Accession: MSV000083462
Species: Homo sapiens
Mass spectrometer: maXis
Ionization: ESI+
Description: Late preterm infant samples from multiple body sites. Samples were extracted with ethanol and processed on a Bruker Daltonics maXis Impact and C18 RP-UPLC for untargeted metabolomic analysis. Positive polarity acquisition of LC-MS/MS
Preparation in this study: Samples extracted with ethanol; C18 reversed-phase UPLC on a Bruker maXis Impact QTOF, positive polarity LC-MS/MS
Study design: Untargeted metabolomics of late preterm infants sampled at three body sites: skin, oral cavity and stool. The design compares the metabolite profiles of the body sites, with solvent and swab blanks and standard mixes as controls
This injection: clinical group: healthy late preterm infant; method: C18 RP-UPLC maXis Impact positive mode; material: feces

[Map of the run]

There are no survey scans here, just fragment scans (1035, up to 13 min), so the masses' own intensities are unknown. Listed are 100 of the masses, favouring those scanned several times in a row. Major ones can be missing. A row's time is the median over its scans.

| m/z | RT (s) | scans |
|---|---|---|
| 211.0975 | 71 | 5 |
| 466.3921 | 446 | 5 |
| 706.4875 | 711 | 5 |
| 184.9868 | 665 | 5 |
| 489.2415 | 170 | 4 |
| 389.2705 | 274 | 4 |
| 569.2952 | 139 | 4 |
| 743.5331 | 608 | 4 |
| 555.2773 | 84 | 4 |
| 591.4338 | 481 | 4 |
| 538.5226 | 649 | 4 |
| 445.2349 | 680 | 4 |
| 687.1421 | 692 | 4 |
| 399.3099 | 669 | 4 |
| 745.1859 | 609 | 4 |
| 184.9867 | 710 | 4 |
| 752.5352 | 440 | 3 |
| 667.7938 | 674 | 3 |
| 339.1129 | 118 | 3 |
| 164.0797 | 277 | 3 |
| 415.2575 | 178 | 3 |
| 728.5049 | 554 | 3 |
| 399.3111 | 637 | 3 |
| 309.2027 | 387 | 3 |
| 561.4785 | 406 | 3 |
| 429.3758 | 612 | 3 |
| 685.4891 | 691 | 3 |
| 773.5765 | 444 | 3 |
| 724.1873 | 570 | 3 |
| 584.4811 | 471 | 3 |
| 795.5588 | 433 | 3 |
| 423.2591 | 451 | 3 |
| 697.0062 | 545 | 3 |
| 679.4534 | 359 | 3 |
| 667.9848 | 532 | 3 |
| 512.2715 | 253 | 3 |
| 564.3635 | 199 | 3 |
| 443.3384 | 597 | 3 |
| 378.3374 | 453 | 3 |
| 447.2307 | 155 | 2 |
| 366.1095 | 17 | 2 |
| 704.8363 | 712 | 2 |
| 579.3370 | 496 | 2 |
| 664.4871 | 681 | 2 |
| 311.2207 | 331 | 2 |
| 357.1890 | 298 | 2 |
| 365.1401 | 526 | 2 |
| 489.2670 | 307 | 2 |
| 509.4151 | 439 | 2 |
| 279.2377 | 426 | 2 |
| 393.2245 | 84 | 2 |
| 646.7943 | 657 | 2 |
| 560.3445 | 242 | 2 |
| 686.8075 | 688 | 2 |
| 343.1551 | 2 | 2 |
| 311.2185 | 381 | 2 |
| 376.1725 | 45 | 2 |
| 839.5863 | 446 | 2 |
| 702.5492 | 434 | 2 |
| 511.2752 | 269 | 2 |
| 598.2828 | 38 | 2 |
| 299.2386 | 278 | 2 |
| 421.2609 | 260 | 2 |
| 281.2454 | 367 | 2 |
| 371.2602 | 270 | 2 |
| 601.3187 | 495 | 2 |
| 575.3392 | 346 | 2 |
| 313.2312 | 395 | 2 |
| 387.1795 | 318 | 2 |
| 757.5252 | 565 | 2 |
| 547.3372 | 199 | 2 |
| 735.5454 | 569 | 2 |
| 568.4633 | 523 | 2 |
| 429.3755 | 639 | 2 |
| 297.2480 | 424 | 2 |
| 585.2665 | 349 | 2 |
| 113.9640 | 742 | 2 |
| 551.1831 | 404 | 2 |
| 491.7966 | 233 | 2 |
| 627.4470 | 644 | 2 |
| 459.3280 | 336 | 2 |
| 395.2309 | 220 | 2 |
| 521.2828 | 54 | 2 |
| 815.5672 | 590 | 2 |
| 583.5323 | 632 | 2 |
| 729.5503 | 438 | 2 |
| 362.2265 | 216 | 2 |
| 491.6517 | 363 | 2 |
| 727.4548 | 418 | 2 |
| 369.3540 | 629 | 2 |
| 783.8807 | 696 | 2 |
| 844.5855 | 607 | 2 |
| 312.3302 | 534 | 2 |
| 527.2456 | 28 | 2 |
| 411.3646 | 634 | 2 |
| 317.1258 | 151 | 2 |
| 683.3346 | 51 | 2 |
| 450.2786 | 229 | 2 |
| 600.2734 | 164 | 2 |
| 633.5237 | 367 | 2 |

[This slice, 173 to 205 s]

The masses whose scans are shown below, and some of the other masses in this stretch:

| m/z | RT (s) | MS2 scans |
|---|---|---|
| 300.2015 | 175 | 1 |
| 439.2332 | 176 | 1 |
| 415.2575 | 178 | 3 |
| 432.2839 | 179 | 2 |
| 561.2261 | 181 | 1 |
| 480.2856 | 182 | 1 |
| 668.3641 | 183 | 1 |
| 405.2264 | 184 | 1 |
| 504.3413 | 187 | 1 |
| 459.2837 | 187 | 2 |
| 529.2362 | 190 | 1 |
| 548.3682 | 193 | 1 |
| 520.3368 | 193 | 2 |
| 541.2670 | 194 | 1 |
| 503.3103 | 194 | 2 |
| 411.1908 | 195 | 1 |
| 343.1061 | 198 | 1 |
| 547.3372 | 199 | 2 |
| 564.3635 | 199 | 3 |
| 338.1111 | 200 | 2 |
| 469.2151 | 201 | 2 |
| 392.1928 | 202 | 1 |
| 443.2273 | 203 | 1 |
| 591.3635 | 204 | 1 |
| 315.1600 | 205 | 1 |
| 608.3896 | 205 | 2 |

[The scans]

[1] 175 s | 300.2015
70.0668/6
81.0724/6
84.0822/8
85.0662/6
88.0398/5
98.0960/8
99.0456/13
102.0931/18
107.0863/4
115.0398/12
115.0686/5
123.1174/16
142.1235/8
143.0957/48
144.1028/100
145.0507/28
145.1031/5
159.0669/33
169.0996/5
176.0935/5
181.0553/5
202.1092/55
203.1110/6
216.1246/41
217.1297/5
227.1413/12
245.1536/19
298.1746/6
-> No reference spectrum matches. Formula: undetermined. Fragments with one fitting formula: 98.0960 C6H12N+, 84.0822 C5H10N+, 70.0668 C4H8N+.

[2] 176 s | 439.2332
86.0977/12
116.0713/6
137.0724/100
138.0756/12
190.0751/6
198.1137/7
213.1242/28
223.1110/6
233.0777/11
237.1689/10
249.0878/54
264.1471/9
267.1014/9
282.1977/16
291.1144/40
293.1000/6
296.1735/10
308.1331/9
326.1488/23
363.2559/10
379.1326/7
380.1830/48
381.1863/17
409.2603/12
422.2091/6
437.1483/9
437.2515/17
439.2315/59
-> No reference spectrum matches. Candidate ion formulas, none certain: C24H31N4O4+, score 0.15. Fragments with one fitting formula: 116.0713 C5H10NO2+, 86.0977 C5H12N+.

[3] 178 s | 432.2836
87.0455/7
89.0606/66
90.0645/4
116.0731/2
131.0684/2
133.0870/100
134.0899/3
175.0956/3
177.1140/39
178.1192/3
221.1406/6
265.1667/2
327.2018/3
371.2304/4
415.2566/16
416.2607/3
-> Likely Nonaethylene glycol, OCCOCCOCCOCCOCCOCCOCCOCCOCCO (C18H38O10, [M+NH4]+). (p = 0.87).
Candidates for C18H38O10 [M+NH4]+, with the chance of each:
87% Nonaethylene glycol, OCCOCCOCCOCCOCCOCCOCCOCCOCCO
13% none of these
Peak assignments:
87.0455 = C4H7O2+
89.0606 = C4H9O2+
133.0870 = C6H13O3+
177.1140 = C8H17O4+
221.1406 = C10H21O5+
371.2304 = C16H35O9+ (C2H7NO lost)
415.2566 = C18H39O10+ (NH3 lost)

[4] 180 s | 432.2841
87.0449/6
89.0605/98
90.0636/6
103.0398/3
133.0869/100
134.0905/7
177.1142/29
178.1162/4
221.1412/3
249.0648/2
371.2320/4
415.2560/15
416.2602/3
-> Likely Nonaethylene glycol, OCCOCCOCCOCCOCCOCCOCCOCCOCCO (C18H38O10, [M+NH4]+). (p = 0.87).
Candidates for C18H38O10 [M+NH4]+, with the chance of each:
87% Nonaethylene glycol, OCCOCCOCCOCCOCCOCCOCCOCCOCCO
13% none of these
Peak assignments:
87.0449 = C4H7O2+
89.0605 = C4H9O2+
133.0869 = C6H13O3+
177.1142 = C8H17O4+
415.2560 = C18H39O10+ (NH3 lost)

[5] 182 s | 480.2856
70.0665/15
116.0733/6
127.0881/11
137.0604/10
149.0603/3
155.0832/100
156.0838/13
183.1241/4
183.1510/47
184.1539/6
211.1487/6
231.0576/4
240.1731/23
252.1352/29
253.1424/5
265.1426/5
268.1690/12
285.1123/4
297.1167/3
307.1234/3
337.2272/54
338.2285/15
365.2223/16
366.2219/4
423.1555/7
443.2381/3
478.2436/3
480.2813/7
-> Tentatively CCC(C)C(NC(=O)C1CCCN1C(=O)CNC(=O)C1CCCN1)C(=O)N1CCCC1C(=O)O or a related isomer (C23H37N5O6, [M+H]+). (p = 0.54).
Peak assignments:
70.0665 = C4H8N+
127.0881 = C6H11N2O+
137.0604 = C8H9O2+
155.0832 = C7H11N2O2+
183.1241 = C8H15N4O+
183.1510 = C10H19N2O+
211.1487 = C16H19+
252.1352 = C12H18N3O3+
366.2219 = C22H28N3O2+
480.2813 = C23H38N5O6+ (precursor)

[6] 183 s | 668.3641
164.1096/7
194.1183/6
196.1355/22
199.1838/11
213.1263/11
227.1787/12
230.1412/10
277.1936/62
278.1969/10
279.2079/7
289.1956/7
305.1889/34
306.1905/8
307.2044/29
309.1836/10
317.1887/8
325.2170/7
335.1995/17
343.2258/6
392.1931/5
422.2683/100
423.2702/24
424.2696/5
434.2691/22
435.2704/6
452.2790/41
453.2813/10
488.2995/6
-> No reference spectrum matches. Candidate ion formulas, none certain: C34H55NO10P+, score 0.31; C41H50NO7+, score 0.21.

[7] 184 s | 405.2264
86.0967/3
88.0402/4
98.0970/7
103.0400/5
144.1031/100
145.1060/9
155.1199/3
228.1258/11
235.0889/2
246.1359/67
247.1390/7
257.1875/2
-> C18H33N2O8+; most likely C18H32N2O8 as [M+H]+. No structure assigned. (p = 0.80).
Peak assignments:
98.0970 = C6H12N+
103.0400 = C4H7O3+
144.1031 = C7H14NO2+
228.1258 = C11H18NO4+
246.1359 = C11H20NO5+

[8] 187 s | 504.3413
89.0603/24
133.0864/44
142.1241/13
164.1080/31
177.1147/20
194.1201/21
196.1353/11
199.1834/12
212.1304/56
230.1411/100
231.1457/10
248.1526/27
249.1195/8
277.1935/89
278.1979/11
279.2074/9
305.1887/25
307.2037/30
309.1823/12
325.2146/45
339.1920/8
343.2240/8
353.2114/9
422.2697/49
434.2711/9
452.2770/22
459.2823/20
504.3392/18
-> The ion is C22H50NO11+. This scan alone may not settle the call. (p = 0.95).
Peak assignments:
89.0603 = C4H9O2+
133.0864 = C6H13O3+
164.1080 = C10H14NO+
194.1201 = C11H16NO2+
196.1353 = C11H18NO2+
212.1304 = C11H18NO3+
230.1411 = C11H20NO4+
248.1526 = C11H22NO5+
277.1935 = C21H25+
459.2823 = C20H43O11+ (C2H7N lost)
504.3392 = C22H50NO11+ (precursor)

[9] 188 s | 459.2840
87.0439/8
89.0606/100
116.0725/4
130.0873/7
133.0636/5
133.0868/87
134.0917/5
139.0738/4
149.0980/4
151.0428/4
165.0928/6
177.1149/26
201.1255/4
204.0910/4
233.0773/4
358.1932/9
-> Likely decaethylene glycol, OCCOCCOCCOCCOCCOCCOCCOCCOCCOCCO (C20H42O11, [M+H]+). (p = 0.89).
Candidates for C20H42O11 [M+H]+, with the chance of each:
89% decaethylene glycol, OCCOCCOCCOCCOCCOCCOCCOCCOCCOCCO
11% none of these
Peak assignments:
87.0439 = C4H7O2+
89.0606 = C4H9O2+
133.0636 = C9H9O+
133.0868 = C6H13O3+
165.0928 = C10H13O2+
177.1149 = C8H17O4+

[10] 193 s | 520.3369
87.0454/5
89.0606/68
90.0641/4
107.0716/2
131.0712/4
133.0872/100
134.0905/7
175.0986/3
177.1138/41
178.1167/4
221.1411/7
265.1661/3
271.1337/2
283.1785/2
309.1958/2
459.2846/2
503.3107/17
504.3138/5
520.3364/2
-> [M+NH4]+ of undecaethylene glycol (C22H46O12); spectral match. C(COCCOCCOCCOCCOCCOCCOCCO)OCCOCCOCCO.
Peak assignments:
87.0454 = C4H7O2+
89.0606 = C4H9O2+
131.0712 = C6H11O3+
133.0872 = C6H13O3+
175.0986 = C8H15O4+
177.1138 = C8H17O4+
221.1411 = C10H21O5+
271.1337 = C17H19O3+
503.3107 = C22H47O12+ (NH3 lost)
520.3364 = C22H50NO12+ (precursor)

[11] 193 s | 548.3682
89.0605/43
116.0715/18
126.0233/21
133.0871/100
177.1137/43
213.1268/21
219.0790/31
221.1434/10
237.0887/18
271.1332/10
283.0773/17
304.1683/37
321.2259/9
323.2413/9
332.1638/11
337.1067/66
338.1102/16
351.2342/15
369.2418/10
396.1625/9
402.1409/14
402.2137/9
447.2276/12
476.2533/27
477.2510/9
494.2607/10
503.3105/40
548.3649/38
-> C24H54NO12+; most likely C24H50O12 as [M+NH4]+. No structure assigned. (p = 0.73). Class: Organooxygen compounds. This scan alone may not settle the call.
Candidates for C24H50O12 [M+NH4]+, with the chance of each:
11% CCOCCOCCOCCOCCOCCOCCOCCOCCOCCOCCOCCO (in silico)
89% none of these
Peak assignments:
89.0605 = C4H9O2+
133.0871 = C6H13O3+
177.1137 = C8H17O4+
213.1268 = C15H17O+
219.0790 = C16H11O+
271.1332 = C17H19O3+
323.2413 = C16H35O6+
503.3105 = C22H47O12+ (C2H7N lost)
548.3649 = C24H54NO12+ (precursor)

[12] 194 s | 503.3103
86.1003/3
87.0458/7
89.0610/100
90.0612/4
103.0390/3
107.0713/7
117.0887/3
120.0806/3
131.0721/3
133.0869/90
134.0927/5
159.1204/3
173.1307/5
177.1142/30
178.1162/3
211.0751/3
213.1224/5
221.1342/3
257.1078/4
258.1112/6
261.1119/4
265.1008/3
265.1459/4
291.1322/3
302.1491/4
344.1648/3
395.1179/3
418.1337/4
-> Appears at about the same time as scan 10, and the two masses fit one molecule, C22H46O12, as [M+NH4]+ there and [M+H]+ here. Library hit: undecaethylene glycol; C22H46O12; [M+H]+; OCCOCCOCCOCCOCCOCCOCCOCCOCCOCCOCCO.
Peak assignments:
87.0458 = C4H7O2+
89.0610 = C4H9O2+
107.0713 = C4H11O3+
131.0721 = C6H11O3+
133.0869 = C6H13O3+
177.1142 = C8H17O4+

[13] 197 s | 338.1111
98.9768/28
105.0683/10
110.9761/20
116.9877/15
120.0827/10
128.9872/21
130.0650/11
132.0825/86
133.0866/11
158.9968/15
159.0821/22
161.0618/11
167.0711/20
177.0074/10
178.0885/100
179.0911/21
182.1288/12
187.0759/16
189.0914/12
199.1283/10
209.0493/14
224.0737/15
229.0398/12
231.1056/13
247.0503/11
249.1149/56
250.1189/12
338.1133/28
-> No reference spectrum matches. Candidate ion formulas, none certain: C11H21N3O7P+, score 0.09.

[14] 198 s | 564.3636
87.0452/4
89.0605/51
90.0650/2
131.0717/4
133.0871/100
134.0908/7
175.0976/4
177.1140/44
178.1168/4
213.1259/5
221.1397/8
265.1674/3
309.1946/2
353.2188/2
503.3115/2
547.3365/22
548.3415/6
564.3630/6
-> [M+NH4]+, C24H50O13, OCCOCCOCCOCCOCCOCCOCCOCCOCCOCCOCCOCCO, dodecaethylene glycol [level 2].
Peak assignments:
87.0452 = C4H7O2+
89.0605 = C4H9O2+
131.0717 = C6H11O3+
133.0871 = C6H13O3+
175.0976 = C8H15O4+
177.1140 = C8H17O4+
221.1397 = C10H21O5+
265.1674 = C12H25O6+
547.3365 = C24H51O13+ (NH3 lost)
564.3630 = C24H54NO13+ (precursor)

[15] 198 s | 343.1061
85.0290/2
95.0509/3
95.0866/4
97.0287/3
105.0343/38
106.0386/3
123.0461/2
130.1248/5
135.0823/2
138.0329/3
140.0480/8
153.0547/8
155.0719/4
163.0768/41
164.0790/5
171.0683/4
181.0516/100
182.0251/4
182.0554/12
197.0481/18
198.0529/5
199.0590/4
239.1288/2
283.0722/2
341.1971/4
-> Tentatively COc1cc(C(=O)OCC2OC(O)C(O)C(O)C2O)cc(OC)c1O or a related isomer (C15H20O10, [M+H-H2O]+). (p = 0.51).
Candidates for C15H20O10 [M+H-H2O]+, with the chance of each:
30% COc1cc(C(=O)OCC2OC(O)C(O)C(O)C2O)cc(OC)c1O
8% Benzoic acid + 1O, 2MeO, O-Hex, COc1cc(C(=O)OC2OC(CO)C(O)C(O)C2O)cc(OC)c1O
5% COc1cc(C(=O)OC2C(O)OC(CO)C(O)C2O)cc(OC)c1O
4% COc1cc(C(=O)OC2C(O)C(O)OC(CO)C2O)cc(OC)c1O (in silico)
53% none of these
Peak assignments:
95.0866 = C7H11+
105.0343 = C7H5O+
153.0547 = C8H9O3+
155.0719 = C8H11O3+
163.0768 = C10H11O2+
181.0516 = C9H9O4+

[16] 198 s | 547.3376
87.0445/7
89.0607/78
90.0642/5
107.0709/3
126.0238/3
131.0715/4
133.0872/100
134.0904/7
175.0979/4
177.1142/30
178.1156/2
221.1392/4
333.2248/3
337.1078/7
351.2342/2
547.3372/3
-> Appears at about the same time as scan 14, and the two masses fit one molecule, C24H50O13, as [M+NH4]+ there and [M+H]+ here. Likely dodecaethylene glycol, OCCOCCOCCOCCOCCOCCOCCOCCOCCOCCOCCOCCO (C24H50O13, [M+H]+). (p = 0.77).
Candidates for C24H50O13 [M+H]+, with the chance of each:
77% dodecaethylene glycol, OCCOCCOCCOCCOCCOCCOCCOCCOCCOCCOCCOCCO
23% none of these
Peak assignments:
87.0445 = C4H7O2+
89.0607 = C4H9O2+
133.0872 = C6H13O3+
177.1142 = C8H17O4+
221.1392 = C10H21O5+
547.3372 = C24H51O13+ (precursor)

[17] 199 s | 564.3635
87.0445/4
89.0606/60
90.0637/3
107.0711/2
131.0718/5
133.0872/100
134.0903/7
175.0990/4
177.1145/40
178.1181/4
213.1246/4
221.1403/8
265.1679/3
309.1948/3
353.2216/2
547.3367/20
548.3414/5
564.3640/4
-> C24H50O13, seen as [M+NH4]+. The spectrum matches dodecaethylene glycol, OCCOCCOCCOCCOCCOCCOCCOCCOCCOCCOCCOCCO (MSI level 2).
Peak assignments:
87.0445 = C4H7O2+
89.0606 = C4H9O2+
131.0718 = C6H11O3+
133.0872 = C6H13O3+
177.1145 = C8H17O4+
221.1403 = C10H21O5+
547.3367 = C24H51O13+ (NH3 lost)
564.3640 = C24H54NO13+ (precursor)

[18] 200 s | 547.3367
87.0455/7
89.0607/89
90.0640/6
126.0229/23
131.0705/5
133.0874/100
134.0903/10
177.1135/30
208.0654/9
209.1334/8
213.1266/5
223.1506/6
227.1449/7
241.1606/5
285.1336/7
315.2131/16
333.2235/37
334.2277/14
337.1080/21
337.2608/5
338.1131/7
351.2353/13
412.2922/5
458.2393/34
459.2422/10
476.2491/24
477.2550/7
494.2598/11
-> Appears at about the same time as scan 14, and together they fit one molecule, C24H50O13, as [M+NH4]+ there and [M+H]+ here. Likely dodecaethylene glycol, OCCOCCOCCOCCOCCOCCOCCOCCOCCOCCOCCOCCO (C24H50O13, [M+H]+). This scan alone may not settle the call. (p = 0.76).
Candidates for C24H50O13 [M+H]+, with the chance of each:
76% dodecaethylene glycol, OCCOCCOCCOCCOCCOCCOCCOCCOCCOCCOCCOCCO
6% OCCOCCOCCOCCOCCOCCCCOCCOCCOCCOCCOCCOO
18% none of these
Peak assignments:
87.0455 = C4H7O2+
89.0607 = C4H9O2+
131.0705 = C6H11O3+
133.0874 = C6H13O3+
177.1135 = C8H17O4+
209.1334 = C16H17+
213.1266 = C15H17O+
223.1506 = C17H19+
227.1449 = C16H19O+
241.1606 = C17H21O+
285.1336 = C14H21O6+
337.2608 = C17H37O6+
351.2353 = C17H35O7+

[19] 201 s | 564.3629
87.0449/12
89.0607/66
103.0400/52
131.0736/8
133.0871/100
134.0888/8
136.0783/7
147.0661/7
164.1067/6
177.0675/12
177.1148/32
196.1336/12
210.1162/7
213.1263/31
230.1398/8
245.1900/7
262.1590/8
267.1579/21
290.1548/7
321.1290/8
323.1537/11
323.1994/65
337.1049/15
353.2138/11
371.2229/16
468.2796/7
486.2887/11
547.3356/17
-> Ion formula probably C24H54NO13+. (p = 0.85).
Peak assignments:
87.0449 = C4H7O2+
89.0607 = C4H9O2+
103.0400 = C4H7O3+
133.0871 = C6H13O3+
147.0661 = C6H11O4+
164.1067 = C10H14NO+
196.1336 = C11H18NO2+
213.1263 = C15H17O+
230.1398 = C11H20NO4+
245.1900 = C17H25O+
262.1590 = C19H20N+
267.1579 = C15H23O4+
290.1548 = C20H20NO+
468.2796 = C21H42NO10+
486.2887 = C21H44NO11+
547.3356 = C24H51O13+ (NH3 lost)

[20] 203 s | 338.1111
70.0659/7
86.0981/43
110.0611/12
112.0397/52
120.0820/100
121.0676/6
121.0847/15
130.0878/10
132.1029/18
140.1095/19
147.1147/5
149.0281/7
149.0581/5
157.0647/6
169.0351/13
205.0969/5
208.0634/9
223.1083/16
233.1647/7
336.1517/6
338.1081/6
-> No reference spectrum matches. Formula: undetermined. Fragments with one fitting formula: 86.0981 C5H12N+, 70.0659 C4H8N+.

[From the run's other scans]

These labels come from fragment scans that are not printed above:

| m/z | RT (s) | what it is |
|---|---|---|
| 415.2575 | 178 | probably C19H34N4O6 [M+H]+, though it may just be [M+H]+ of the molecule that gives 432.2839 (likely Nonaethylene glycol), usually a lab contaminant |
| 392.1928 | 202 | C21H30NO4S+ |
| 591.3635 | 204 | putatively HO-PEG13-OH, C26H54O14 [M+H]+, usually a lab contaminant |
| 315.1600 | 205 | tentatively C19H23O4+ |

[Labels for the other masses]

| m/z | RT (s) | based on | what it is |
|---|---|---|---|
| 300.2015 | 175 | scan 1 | unlabelled |
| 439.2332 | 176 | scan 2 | unlabelled |
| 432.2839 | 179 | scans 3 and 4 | likely Nonaethylene glycol, C18H38O10 [M+NH4]+, usually a lab contaminant |
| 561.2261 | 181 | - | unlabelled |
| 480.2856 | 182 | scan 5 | tentatively CCC(C)C(NC(=O)C1CCCN1C(=O)CNC(=O)C1CCCN1)C(=O)N1CCCC1C(=O)O or an isomer, C23H37N5O6 [M+H]+ |
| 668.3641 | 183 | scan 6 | unlabelled |
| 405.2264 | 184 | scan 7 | probably C18H32N2O8 [M+H]+ |
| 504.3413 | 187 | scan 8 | probably C22H50NO11+ |
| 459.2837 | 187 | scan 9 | likely decaethylene glycol, C20H42O11 [M+H]+, usually a lab contaminant |
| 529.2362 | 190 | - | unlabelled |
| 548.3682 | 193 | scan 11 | probably C24H50O12 [M+NH4]+ |
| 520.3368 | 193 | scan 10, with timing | probably [M+NH4]+ of the molecule that gives 503.3103 (putatively undecaethylene glycol), usually a lab contaminant |
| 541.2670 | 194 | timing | probably [M+K]+ of the molecule that gives 503.3103 (putatively undecaethylene glycol), usually a lab contaminant |
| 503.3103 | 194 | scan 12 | putatively undecaethylene glycol, C22H46O12 [M+H]+, usually a lab contaminant |
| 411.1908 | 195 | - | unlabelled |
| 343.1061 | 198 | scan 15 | tentatively COc1cc(C(=O)OCC2OC(O)C(O)C(O)C2O)cc(OC)c1O or an isomer, C15H20O10 [M+H-H2O]+ |
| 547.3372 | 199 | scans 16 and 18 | likely dodecaethylene glycol, C24H50O13 [M+H]+, usually a lab contaminant |
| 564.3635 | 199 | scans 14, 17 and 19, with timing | probably [M+NH4]+ of the molecule that gives 547.3372 (likely dodecaethylene glycol), usually a lab contaminant |
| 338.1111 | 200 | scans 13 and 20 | unlabelled |
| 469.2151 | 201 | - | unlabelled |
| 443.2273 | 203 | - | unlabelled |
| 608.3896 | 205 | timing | probably [M+NH4]+ of the molecule that gives 591.3635 (putatively HO-PEG13-OH), usually a lab contaminant |

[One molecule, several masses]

- At 194 s, 3 masses probably come from one molecule, putatively undecaethylene glycol (C22H46O12), usually a lab contaminant: 503.3103 [M+H]+, 520.3368 [M+NH4]+ and 541.2670 [M+K]+.
- At 199 s, 2 masses probably come from one molecule, likely dodecaethylene glycol (C24H50O13), usually a lab contaminant: 547.3372 [M+H]+ and 564.3635 [M+NH4]+.
- At 204 s, 2 masses probably come from one molecule, putatively HO-PEG13-OH (C26H54O14), usually a lab contaminant: 591.3635 [M+H]+ and 608.3896 [M+NH4]+.